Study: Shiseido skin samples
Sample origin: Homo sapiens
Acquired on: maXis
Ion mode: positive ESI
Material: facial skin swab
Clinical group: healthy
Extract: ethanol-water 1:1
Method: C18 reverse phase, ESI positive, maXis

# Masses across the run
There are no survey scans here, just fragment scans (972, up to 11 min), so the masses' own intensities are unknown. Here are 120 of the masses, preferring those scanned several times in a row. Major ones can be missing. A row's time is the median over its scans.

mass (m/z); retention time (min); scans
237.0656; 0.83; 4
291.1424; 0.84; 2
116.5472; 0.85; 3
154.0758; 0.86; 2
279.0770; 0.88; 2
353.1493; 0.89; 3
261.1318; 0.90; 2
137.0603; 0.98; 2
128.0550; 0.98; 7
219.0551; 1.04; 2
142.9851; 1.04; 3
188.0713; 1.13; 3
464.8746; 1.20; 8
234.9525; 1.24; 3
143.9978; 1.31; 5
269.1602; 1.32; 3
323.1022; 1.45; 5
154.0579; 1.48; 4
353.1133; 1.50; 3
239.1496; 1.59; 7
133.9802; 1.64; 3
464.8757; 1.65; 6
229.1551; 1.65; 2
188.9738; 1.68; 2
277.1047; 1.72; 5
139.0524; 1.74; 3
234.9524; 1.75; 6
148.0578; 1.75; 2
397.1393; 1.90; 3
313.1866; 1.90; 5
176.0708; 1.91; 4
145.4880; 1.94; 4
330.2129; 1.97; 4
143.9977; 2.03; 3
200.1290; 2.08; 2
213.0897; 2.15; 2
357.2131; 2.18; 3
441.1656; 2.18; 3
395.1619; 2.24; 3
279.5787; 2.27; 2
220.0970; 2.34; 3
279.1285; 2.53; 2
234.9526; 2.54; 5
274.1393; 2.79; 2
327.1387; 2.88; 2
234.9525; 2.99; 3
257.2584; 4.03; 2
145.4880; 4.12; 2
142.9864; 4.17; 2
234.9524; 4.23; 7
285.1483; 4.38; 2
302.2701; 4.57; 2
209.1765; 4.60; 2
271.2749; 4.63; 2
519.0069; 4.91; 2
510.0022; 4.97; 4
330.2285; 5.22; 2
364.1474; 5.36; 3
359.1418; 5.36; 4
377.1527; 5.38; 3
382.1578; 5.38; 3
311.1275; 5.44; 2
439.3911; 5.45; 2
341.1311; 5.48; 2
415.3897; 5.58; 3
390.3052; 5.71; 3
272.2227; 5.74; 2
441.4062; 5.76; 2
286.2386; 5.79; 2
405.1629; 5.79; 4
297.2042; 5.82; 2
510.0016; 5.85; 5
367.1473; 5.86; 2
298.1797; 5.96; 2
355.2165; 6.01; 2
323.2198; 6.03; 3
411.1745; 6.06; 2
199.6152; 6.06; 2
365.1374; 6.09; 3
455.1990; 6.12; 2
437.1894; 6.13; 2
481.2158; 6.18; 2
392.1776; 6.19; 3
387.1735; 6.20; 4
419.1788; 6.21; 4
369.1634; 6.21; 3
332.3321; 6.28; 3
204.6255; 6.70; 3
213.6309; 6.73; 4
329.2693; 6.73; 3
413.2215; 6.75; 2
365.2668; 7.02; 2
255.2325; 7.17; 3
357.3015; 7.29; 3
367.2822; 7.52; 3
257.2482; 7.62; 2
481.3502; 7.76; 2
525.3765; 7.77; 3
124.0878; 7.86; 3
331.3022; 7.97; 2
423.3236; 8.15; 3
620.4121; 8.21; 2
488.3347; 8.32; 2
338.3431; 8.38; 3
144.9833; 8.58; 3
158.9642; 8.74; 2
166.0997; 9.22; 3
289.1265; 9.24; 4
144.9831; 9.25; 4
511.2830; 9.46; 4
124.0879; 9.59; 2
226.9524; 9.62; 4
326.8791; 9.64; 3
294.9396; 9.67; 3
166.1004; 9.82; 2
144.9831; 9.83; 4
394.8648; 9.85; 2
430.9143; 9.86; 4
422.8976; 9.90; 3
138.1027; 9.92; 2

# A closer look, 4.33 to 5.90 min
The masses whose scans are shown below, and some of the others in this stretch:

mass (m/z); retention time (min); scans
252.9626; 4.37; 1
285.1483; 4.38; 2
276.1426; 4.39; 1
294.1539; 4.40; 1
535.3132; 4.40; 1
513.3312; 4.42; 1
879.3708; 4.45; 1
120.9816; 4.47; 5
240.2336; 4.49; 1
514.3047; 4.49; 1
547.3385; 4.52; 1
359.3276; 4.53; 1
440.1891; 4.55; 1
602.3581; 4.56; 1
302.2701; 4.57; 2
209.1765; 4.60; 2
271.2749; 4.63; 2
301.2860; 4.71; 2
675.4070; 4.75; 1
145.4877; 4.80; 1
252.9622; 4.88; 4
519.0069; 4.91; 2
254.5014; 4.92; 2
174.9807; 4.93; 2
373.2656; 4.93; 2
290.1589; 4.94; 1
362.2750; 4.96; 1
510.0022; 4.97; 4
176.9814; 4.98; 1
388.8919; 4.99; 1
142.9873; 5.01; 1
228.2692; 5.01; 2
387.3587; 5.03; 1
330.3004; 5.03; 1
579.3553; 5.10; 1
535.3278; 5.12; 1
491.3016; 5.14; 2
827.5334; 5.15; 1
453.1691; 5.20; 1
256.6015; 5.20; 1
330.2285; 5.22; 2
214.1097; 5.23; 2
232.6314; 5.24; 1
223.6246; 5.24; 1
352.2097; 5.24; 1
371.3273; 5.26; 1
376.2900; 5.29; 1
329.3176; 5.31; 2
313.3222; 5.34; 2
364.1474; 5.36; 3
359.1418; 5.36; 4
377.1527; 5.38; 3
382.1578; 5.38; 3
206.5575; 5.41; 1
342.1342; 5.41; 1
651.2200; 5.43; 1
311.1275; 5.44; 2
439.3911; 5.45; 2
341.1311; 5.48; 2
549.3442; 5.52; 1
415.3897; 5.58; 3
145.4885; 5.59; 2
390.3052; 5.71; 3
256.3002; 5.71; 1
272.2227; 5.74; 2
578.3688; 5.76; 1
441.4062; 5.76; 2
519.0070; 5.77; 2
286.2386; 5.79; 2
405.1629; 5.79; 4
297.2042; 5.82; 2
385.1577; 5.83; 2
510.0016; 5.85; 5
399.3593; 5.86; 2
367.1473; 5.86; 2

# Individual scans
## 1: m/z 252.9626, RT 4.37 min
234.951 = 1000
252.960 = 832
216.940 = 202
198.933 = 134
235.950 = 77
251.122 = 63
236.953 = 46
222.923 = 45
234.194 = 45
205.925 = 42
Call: Reads as inorganic or metal-containing ion.

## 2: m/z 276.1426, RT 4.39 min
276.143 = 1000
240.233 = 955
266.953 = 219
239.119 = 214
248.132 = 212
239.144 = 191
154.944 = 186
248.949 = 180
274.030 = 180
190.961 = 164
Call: No formula scored well. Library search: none.

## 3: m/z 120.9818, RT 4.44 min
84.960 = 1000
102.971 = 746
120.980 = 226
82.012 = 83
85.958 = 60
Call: Reads as inorganic or metal-containing ion. This scan alone may not settle the call.

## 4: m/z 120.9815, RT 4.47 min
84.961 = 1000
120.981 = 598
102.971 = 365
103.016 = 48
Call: Reads as inorganic or metal-containing ion. This scan alone may not settle the call.

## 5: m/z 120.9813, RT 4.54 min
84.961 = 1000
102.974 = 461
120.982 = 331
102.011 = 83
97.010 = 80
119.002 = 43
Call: Reads as inorganic or metal-containing ion. This scan alone may not settle the call.

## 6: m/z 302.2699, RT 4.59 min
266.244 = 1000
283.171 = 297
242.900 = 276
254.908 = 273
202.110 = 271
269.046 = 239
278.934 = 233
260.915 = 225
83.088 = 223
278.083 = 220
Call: Tentative composition C17H36NO3+. This scan alone may not settle the call. Some main peaks are unassigned, so the spectrum may be mixed.

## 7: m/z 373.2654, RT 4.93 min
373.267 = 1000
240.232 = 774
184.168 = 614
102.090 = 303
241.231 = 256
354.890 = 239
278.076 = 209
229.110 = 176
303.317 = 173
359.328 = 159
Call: No formula scored well. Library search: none.

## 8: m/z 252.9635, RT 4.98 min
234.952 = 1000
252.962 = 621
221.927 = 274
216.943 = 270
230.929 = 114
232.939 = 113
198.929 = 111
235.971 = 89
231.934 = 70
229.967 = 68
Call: Reads as inorganic or metal-containing ion. This scan alone may not settle the call.

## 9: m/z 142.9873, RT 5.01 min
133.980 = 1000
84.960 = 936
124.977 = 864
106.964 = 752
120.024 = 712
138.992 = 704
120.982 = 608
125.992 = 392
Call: Reads as inorganic or metal-containing ion.

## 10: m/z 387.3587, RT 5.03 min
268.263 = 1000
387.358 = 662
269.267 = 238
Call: [M]+ of C22H47N2O3; probably CCCCCCCCCCCCCC(=O)NCCC[N+](C)(C)CC(O)CO or a near isomer.
Peak assignments:
m/z 387.358 precursor
m/z 268.263 C17H34NO+

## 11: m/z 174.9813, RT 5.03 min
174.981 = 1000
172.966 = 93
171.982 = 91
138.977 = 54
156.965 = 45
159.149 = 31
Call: Reads as inorganic or metal-containing ion. This scan alone may not settle the call.

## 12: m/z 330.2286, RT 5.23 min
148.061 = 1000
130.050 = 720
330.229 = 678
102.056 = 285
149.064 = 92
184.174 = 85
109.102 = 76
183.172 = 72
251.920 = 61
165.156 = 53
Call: Tentatively glutamate dodecanoic acid, CCCCCCCCCCCC(=O)NC(CCC(=O)O)C(=O)O or a related isomer (C17H31NO5, [M+H]+). This scan alone may not settle the call.
Peak assignments:
m/z 330.229 precursor
m/z 148.061 C5H10NO4+
m/z 130.050 C5H8NO3+
m/z 109.102 C8H13+
m/z 102.056 C4H8NO2+
Candidates for C17H31NO5 [M+H]+, with the chance of each:
glutamate dodecanoic acid, CCCCCCCCCCCC(=O)NC(CCC(=O)O)C(=O)O (0.42)
something else (0.58)

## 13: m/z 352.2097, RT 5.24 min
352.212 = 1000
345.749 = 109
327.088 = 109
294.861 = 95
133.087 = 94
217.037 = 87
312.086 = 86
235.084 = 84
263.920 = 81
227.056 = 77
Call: Elutes with scan 12, and together they fit one molecule, C17H31NO5, as [M+H]+ there and [M+Na]+ here. So this ion is probably C17H31NNaO5+.

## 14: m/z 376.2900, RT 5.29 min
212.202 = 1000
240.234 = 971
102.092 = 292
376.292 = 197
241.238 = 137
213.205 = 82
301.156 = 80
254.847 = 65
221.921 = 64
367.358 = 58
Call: Ranked ion formulas (unconfirmed): C20H42NO3S+, score 0.18. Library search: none.

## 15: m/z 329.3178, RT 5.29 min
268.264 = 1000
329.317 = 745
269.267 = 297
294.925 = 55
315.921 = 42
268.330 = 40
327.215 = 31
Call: C19H41N2O2+; most likely C19H40N2O2 as [M+H]+. No structure assigned. This scan alone may not settle the call.
Peak assignments:
m/z 329.317 precursor
m/z 268.264 C17H34NO+ (loss of C2H7NO)
Candidates for C19H40N2O2 [M+H]+, with the chance of each:
N,N-dimethyl-3-(tetradecanoylamino)propan-1-amine oxide, CCCCCCCCCCCCCC(=O)NCCC[N+](C)(C)[O-] (0.38)
something else (0.62)

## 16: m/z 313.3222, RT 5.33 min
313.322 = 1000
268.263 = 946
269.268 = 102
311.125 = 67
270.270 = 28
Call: Tentative composition C19H41N2O+. This scan alone may not settle the call.
Peak assignments:
m/z 313.322 precursor
m/z 268.263 C17H34NO+ (loss of C2H7N)
Candidates for C19H40N2O [M+H]+, with the chance of each:
N-[3-(dimethylamino)propyl]tetradecanamide, CCCCCCCCCCCCCC(=O)NCCCN(C)C (0.12)
N-[2-(dimethylamino)ethyl]pentadecanamide, CCCCCCCCCCCCCCC(=O)NCCN(C)C (0.06)
something else (0.82)

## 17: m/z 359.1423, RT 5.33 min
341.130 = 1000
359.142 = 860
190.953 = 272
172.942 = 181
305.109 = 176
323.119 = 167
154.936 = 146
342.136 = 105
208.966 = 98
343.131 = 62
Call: Mass differences fit H2O to 341.130, 2 H2O to 323.119, 3 H2O to 305.109. No formula scored well. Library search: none.

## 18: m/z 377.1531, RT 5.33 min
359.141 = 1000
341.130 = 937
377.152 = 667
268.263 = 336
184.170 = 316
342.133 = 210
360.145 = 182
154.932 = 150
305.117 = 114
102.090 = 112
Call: Tentative composition C19H22FN2O5+.
Peak assignments:
m/z 377.152 precursor
m/z 359.141 C19H20FN2O4+ (loss of H2O)
m/z 341.130 C19H18FN2O3+ (loss of 2 H2O)
m/z 305.117 C17H18FO4+ (loss of C2H4N2O)
m/z 102.090 C5H12NO+

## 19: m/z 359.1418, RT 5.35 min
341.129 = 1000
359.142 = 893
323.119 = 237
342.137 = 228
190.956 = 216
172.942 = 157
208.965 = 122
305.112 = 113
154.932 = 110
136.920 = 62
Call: Mass differences fit H2O to 341.129, 2 H2O to 323.119, 3 H2O to 305.112. No formula scored well. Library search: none.

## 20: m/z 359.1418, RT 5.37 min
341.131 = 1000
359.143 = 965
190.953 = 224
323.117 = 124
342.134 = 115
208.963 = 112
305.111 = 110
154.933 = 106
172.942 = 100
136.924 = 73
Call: Mass differences fit H2O to 341.131, 3 H2O to 305.111. No formula scored well. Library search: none.

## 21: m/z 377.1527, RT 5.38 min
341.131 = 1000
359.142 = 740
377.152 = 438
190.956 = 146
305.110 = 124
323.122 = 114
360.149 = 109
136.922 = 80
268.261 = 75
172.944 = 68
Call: Tentative composition C22H21N2O4+. This scan alone may not settle the call.
Peak assignments:
m/z 377.152 precursor
m/z 359.142 C22H19N2O3+ (loss of H2O)
m/z 341.131 C22H17N2O2+ (loss of 2 H2O)
m/z 323.122 C22H15N2O+ (loss of 3 H2O)
m/z 305.110 C22H13N2+
Candidates for C22H20N2O4 [M+H]+, with the chance of each:
2,5-bis(4-methylanilino)terephthalic acid, Cc1ccc(Nc2cc(C(=O)O)c(Nc3ccc(C)cc3)cc2C(=O)O)cc1 (0.24)
2,5-bis(2-methylanilino)terephthalic acid, Cc1ccccc1Nc1cc(C(=O)O)c(Nc2ccccc2C)cc1C(=O)O (0.06)
something else (0.70)

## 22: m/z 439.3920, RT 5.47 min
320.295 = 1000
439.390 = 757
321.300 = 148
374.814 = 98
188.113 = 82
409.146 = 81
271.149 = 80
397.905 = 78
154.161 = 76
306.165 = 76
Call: Tentatively CCCCCC=CCC=CCCCCCCCC(=O)NCCC[N+](C)(C)CC(O)CO or a related isomer (C26H51N2O3, [M]+). This scan alone may not settle the call.
Peak assignments:
m/z 439.390 precursor
m/z 320.295 C21H38NO+
m/z 154.161 C10H20N+

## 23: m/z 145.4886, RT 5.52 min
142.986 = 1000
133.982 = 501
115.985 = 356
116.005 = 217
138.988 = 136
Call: Reads as inorganic or metal-containing ion. This scan alone may not settle the call.

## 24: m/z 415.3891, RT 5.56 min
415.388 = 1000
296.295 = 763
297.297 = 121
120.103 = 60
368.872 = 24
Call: Small ions: 120.103 C5H14NO2+. Ranked ion formulas (unconfirmed): C24H51N2O3+, score 0.19. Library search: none.

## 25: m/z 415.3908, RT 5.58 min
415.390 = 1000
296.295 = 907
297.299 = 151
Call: [M]+ of C24H51N2O3; probably CCCCCCCCCCCCCCCC(=O)NCCC[N+](C)(C)CC(O)CO or a near isomer.
Peak assignments:
m/z 415.390 precursor
m/z 296.295 C19H38NO+

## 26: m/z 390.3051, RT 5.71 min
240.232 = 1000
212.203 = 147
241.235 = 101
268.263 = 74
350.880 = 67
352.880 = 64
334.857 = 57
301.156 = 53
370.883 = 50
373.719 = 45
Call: Ranked ion formulas (unconfirmed): C21H44NO3S+, score 0.16; C24H40NO3+, score 0.10. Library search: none.

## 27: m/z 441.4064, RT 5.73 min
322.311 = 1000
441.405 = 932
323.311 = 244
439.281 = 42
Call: Ranked ion formulas (unconfirmed): C26H53N2O3+, score 0.27. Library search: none.

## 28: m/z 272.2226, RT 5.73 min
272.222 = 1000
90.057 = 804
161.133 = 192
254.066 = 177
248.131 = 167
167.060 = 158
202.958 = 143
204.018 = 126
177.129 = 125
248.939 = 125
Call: Composition C15H30NO3+; not identified further. This scan alone may not settle the call.

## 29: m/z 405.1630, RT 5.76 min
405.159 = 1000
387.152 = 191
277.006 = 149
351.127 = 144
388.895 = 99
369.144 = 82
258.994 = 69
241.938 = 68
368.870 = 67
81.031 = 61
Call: Mass differences fit H2O to 387.152, 2 H2O to 369.144. Ranked ion formulas (unconfirmed): C15H25N4O9+, score 0.28. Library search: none.

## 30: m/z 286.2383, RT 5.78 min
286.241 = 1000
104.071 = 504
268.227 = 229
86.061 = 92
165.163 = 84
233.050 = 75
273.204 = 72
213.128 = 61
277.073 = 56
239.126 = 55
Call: C16H32NO3+; most likely C16H31NO3 as [M+H]+. No structure assigned. This scan alone may not settle the call.
Peak assignments:
m/z 286.241 precursor
m/z 268.227 C16H30NO2+ (loss of H2O)
m/z 165.163 C12H21+
m/z 104.071 C4H10NO2+
m/z 86.061 C4H8NO+
Candidates for C16H31NO3 [M+H]+, with the chance of each:
3-[dodecanoyl(methyl)amino]propanoic acid, CCCCCCCCCCCC(=O)N(C)CCC(=O)O (0.13)
3-(dodecanoylamino)-2-methylpropanoic acid, CCCCCCCCCCCC(=O)NCC(C)C(=O)O (0.08)
something else (0.79)

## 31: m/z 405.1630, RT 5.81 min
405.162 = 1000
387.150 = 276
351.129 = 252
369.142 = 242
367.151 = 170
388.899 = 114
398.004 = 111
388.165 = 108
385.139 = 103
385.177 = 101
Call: Mass differences fit H2O to 387.150, 2 H2O to 369.142, 3 H2O to 351.129. Ranked ion formulas (unconfirmed): C18H26N2NaO7+, score 0.16. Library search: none.

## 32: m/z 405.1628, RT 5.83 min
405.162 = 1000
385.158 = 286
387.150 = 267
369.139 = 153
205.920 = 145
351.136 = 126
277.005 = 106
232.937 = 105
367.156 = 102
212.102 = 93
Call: Mass differences fit H2O to 387.150, HF to 385.158, 2 H2O to 369.139. No formula scored well. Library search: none.

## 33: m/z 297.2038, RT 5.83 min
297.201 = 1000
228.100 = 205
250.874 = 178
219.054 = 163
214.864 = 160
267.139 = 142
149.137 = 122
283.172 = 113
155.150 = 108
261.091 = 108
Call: Composition C15H30NaO4+; not identified further. This ion alone may not settle the call. Some main peaks are unassigned, so the spectrum may be mixed.

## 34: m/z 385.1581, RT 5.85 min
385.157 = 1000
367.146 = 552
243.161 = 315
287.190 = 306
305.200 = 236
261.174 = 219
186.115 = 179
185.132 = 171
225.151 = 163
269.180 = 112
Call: Mass differences fit H2O to 367.146, SO3 to 305.200. Ranked ion formulas (unconfirmed): C21H25N2O3S+, score 0.36. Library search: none.

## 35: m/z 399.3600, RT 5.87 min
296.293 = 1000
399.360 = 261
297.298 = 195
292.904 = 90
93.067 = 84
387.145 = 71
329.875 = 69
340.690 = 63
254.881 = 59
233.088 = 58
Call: Tentative composition C23H47N2O3+.
Peak assignments:
m/z 399.360 precursor
m/z 296.293 C19H38NO+
m/z 93.067 C2H9N2O2+
Candidates for C23H46N2O3 [M+H]+, with the chance of each:
pendecamaine, CCCCCCCCCCCCCCCC(=O)NCCC[N+](C)(C)CC(=O)[O-] (0.47)
something else (0.53)

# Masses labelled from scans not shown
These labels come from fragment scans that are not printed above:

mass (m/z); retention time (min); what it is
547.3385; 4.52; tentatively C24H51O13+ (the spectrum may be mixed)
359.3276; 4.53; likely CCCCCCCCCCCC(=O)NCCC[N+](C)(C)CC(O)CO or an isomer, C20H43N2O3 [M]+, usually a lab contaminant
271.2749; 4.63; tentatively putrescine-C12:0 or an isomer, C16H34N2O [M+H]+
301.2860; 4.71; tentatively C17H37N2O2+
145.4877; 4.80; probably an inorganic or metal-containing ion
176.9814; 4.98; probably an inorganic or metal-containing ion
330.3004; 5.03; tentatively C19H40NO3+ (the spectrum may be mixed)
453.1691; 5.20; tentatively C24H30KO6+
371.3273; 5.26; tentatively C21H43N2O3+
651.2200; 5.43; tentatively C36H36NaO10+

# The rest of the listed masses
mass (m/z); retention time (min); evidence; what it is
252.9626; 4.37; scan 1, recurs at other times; probably an inorganic or metal-containing ion (perhaps background, or a peak's tail)
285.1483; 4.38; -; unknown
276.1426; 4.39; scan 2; unknown
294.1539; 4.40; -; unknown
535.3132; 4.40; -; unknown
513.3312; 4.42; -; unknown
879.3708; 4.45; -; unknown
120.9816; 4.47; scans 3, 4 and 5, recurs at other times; probably an inorganic or metal-containing ion (perhaps background, or a peak's tail)
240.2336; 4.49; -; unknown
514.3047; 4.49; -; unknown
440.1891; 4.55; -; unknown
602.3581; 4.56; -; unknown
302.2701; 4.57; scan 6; tentatively C17H36NO3+ (the spectrum may be mixed)
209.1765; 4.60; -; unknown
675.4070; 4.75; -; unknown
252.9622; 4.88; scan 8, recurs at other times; probably an inorganic or metal-containing ion (perhaps background, or a peak's tail)
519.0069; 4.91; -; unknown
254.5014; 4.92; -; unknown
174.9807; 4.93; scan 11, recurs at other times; probably an inorganic or metal-containing ion (perhaps background, or a peak's tail)
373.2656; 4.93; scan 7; unknown
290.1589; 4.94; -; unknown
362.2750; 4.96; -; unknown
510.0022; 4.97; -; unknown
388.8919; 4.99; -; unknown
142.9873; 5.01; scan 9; probably an inorganic or metal-containing ion
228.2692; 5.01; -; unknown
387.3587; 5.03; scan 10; likely CCCCCCCCCCCCCC(=O)NCCC[N+](C)(C)CC(O)CO or an isomer, C22H47N2O3 [M]+, usually a lab contaminant
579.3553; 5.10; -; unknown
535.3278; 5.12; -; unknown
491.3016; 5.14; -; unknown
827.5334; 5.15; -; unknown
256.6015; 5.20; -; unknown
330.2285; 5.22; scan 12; tentatively glutamate dodecanoic acid or an isomer, C17H31NO5 [M+H]+
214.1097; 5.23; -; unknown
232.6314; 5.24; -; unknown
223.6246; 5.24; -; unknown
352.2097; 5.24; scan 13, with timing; probably [M+Na]+ of the molecule that gives 330.2285 (tentatively glutamate dodecanoic acid or an isomer)
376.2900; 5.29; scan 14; unknown
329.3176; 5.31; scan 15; probably C19H40N2O2 [M+H]+
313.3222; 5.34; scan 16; tentatively C19H41N2O+
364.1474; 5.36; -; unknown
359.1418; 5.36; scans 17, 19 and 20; unknown
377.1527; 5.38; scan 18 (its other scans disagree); tentatively C19H22FN2O5+
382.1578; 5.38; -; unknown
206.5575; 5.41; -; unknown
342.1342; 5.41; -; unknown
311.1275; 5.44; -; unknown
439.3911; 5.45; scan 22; tentatively CCCCCC=CCC=CCCCCCCCC(=O)NCCC[N+](C)(C)CC(O)CO or an isomer, C26H51N2O3 [M]+, usually a lab contaminant
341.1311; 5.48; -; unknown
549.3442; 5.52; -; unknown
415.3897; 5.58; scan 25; likely CCCCCCCCCCCCCCCC(=O)NCCC[N+](C)(C)CC(O)CO or an isomer, C24H51N2O3 [M]+, usually a lab contaminant
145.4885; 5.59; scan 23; probably an inorganic or metal-containing ion
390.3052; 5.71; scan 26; unknown
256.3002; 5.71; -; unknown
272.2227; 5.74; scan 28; probably C15H30NO3+
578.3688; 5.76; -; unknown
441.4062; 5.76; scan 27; unknown
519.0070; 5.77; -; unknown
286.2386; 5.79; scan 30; probably C16H31NO3 [M+H]+
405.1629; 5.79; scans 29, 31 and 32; unknown
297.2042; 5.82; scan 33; probably C15H30NaO4+ (the spectrum may be mixed)
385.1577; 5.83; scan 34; unknown
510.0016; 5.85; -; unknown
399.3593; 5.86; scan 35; tentatively C23H47N2O3+
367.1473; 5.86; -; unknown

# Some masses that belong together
- At 5.22 min, 2 masses probably come from one molecule, tentatively glutamate dodecanoic acid or an isomer (C17H31NO5): 330.2285 [M+H]+ and 352.2097 [M+Na]+.